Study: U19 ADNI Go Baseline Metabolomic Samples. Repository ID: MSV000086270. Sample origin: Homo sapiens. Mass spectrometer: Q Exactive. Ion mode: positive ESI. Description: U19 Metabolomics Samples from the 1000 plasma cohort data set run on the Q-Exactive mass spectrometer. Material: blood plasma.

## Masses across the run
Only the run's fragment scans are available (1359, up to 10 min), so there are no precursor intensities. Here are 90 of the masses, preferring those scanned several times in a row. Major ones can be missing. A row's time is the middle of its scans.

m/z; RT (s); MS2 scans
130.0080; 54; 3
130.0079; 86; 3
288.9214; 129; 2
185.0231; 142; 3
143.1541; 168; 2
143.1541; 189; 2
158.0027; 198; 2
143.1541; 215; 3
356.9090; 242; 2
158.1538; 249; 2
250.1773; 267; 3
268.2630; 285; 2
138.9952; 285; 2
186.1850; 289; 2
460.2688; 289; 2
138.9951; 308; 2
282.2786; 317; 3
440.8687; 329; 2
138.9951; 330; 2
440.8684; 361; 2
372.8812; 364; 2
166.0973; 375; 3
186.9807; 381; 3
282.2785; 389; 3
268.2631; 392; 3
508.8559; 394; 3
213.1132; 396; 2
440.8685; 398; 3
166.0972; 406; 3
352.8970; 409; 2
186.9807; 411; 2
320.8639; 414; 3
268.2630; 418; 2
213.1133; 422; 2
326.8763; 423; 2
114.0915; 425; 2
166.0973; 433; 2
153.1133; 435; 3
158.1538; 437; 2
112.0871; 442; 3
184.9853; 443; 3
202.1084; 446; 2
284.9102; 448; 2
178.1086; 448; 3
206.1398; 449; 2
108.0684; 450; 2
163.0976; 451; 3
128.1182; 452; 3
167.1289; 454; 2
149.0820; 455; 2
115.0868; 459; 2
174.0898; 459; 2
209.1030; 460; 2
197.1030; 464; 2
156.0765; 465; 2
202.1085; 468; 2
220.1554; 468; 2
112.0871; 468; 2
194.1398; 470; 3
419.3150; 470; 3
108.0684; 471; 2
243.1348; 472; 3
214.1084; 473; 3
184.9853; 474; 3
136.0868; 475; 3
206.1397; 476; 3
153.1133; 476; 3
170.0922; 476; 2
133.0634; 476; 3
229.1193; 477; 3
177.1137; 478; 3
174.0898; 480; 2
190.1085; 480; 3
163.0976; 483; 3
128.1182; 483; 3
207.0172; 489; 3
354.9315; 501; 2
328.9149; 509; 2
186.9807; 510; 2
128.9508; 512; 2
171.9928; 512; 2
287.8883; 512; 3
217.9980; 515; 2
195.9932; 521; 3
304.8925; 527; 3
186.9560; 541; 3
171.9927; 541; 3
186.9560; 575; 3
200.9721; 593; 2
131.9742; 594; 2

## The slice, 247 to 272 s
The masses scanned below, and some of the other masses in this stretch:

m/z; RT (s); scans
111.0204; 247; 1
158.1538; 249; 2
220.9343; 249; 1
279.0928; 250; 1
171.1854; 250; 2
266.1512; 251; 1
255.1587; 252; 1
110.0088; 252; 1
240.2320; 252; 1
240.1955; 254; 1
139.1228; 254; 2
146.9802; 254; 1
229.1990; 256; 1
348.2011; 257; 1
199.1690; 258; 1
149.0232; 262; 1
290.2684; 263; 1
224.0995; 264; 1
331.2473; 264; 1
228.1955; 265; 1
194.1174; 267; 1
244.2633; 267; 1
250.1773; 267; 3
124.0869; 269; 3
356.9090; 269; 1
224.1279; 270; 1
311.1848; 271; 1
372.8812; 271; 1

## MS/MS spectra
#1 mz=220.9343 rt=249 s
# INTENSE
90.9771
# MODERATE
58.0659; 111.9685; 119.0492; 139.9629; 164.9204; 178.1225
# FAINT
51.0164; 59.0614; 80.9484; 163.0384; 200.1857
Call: Reads as inorganic or metal-containing ion.

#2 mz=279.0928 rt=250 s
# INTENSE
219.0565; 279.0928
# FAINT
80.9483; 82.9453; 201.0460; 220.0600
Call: Ion formula probably C18H16OP+.

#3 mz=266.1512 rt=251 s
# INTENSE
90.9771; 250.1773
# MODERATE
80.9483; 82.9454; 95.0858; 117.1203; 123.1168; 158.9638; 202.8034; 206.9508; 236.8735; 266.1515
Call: Ion formula probably C13H25KNO2+. This ion alone may not settle the call. Much of the strong signal is not assigned to this ion.

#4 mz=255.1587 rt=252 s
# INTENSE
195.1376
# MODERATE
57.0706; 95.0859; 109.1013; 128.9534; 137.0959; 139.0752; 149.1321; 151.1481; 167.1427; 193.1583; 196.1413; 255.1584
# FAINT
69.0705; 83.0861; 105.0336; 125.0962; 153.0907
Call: Likely formula C14H22O4 ([M+H]+, ion C14H23O4+).
Fragment ions:
57.0706: C4H9+
69.0705: C5H9+
83.0861: C6H11+
95.0859: C7H11+
105.0336: C7H5O+
109.1013: C8H13+
125.0962: C8H13O+
137.0959: C9H13O+
139.0752: C8H11O2+
149.1321: C11H17+
151.1481: C11H19+
153.0907: C9H13O2+
167.1427: C11H19O+ (loss of C3H4O3)
193.1583: C13H21O+ (loss of CH2O3)
195.1376: C12H19O2+ (loss of C2H4O2)
255.1584: C14H23O4+ (precursor)

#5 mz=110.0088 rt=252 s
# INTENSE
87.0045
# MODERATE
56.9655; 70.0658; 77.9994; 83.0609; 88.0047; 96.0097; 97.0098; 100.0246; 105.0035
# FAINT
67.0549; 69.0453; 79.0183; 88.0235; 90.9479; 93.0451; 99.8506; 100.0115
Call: Likely magnesium adduct ion: MgC3H4NO2+.

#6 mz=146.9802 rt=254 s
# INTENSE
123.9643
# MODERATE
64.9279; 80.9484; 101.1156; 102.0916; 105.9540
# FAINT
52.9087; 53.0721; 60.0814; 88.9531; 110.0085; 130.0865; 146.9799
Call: Reads as inorganic or metal-containing ion.

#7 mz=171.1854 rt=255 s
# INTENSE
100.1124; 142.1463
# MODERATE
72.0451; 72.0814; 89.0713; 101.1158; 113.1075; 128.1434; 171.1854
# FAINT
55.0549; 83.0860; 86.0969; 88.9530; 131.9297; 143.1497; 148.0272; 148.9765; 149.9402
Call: Likely formula C10H22N2 ([M+H]+, ion C10H23N2+).
Fragment ions:
72.0814: C4H10N+ (loss of C6H13N)
100.1124: C6H14N+ (loss of C4H9N)
113.1075: C6H13N2+ (loss of C4H10)
128.1434: C8H18N+ (loss of C2H5N)
171.1854: C10H23N2+ (precursor)
Chance of each structure for C10H22N2 [M+H]+:
N,N,N',N'-tetraethylethene-1,2-diamine, CCN(C=CN(CC)CC)CC 0.17
not listed 0.83

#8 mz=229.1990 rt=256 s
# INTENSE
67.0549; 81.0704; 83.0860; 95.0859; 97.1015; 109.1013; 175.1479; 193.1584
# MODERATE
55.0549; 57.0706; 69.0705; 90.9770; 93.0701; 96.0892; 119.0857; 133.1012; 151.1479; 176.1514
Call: Composition C13H26NO2+; not identified further. What was isolated is the M+1 isotope of that ion.

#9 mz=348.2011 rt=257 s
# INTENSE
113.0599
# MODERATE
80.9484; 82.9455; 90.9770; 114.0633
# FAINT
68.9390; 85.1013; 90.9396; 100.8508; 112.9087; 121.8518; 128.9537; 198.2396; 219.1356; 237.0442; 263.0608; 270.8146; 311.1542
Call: [M+NH4]+ of C16H26O7; best candidate, uncertain: Tetraethylene glycol dimethacrylate, C=C(C)C(=O)OCCOCCOCCOCCOC(=O)C(=C)C.
Fragment ions:
113.0599: C6H9O2+
Chance of each structure for C16H26O7 [M+NH4]+:
Tetraethylene glycol dimethacrylate, C=C(C)C(=O)OCCOCCOCCOCCOC(=O)C(=C)C 0.65
not listed 0.35

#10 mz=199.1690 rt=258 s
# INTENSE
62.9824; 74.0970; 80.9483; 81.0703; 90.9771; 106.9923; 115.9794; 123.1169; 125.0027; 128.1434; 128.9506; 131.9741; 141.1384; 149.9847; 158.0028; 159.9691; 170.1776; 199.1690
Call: Likely formula C12H22O2 ([M+H]+, ion C12H23O2+). Much of the strong signal is not assigned to this ion.

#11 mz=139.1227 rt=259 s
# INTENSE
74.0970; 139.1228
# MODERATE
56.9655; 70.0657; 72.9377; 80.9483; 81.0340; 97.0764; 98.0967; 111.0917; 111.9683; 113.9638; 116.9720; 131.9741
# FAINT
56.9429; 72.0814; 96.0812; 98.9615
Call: Ion formula probably C8H15N2+. This spectrum alone may not be enough to confirm it.

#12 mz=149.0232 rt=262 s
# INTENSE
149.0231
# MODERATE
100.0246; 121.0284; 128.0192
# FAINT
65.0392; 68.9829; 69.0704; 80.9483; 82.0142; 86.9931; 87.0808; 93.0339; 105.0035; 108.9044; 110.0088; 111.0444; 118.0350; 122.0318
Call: Composition C8H5O3+; not identified further.

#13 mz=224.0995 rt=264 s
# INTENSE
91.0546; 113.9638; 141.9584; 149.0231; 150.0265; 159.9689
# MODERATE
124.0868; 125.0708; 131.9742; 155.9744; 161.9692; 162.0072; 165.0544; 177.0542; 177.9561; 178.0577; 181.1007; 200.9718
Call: Composition C12H15O4+; not identified further. What was isolated is the M+1 isotope of that ion.

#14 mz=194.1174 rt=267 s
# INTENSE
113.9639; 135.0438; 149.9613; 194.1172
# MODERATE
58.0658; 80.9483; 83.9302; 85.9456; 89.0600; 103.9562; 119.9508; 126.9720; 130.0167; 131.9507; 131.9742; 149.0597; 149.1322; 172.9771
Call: Composition C11H16NO2+; not identified further. A better scan would help confirm this.

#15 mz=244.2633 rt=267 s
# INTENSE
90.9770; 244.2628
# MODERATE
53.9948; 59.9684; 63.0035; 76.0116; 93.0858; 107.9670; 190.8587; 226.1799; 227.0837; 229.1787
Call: Composition C15H34NO+; not identified further. A better scan would help confirm this.

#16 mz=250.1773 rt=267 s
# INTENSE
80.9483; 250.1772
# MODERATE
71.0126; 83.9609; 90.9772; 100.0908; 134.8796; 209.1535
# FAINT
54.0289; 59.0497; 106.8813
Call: Composition C13H25NNaO2+; not identified further. This ion alone may not settle the call.

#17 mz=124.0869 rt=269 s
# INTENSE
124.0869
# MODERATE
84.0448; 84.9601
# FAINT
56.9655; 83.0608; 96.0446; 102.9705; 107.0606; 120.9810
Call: Ion formula probably C6H10N3+. This spectrum alone may not be enough to confirm it.

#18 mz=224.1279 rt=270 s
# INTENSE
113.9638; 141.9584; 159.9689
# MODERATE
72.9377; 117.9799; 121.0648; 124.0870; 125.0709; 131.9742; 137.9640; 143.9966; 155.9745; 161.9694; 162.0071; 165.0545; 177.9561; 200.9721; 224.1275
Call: Ion formula probably C12H18NO3+. This spectrum alone may not be enough to confirm it. Much of the strong signal is not assigned to this ion.

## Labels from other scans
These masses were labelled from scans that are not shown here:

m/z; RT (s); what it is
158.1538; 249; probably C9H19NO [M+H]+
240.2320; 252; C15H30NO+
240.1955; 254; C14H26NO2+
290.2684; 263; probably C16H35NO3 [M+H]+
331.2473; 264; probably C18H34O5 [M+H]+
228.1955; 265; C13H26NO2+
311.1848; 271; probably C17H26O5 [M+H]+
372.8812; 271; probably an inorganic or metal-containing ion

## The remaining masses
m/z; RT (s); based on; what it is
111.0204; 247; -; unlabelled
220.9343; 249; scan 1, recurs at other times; probably an inorganic or metal-containing ion (perhaps background, or a peak's tail)
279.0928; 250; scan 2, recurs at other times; tentatively C18H16OP+ (perhaps background, or a peak's tail)
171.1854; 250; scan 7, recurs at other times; probably C10H22N2 [M+H]+ (perhaps background, or a peak's tail)
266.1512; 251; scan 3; tentatively C13H25KNO2+ (the spectrum may be mixed)
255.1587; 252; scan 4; probably C14H22O4 [M+H]+
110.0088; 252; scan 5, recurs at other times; probably a magnesium adduct ion (perhaps background, or a peak's tail)
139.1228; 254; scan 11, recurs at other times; tentatively C8H15N2+ (perhaps background, or a peak's tail)
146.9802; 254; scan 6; probably an inorganic or metal-containing ion
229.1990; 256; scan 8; perhaps an isotope peak of C13H26NO2+
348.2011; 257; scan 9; tentatively Tetraethylene glycol dimethacrylate, C16H26O7 [M+NH4]+, usually a lab contaminant
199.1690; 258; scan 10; probably C12H22O2 [M+H]+ (the spectrum may be mixed)
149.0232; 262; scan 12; probably C8H5O3+
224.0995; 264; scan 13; perhaps an isotope peak of C12H15O4+
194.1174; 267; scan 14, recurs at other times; probably C11H16NO2+ (perhaps background, or a peak's tail)
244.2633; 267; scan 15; probably C15H34NO+
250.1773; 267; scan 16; probably C13H25NNaO2+
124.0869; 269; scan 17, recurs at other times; tentatively C6H10N3+ (perhaps background, or a peak's tail)
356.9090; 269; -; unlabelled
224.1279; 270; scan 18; tentatively C12H18NO3+ (the spectrum may be mixed)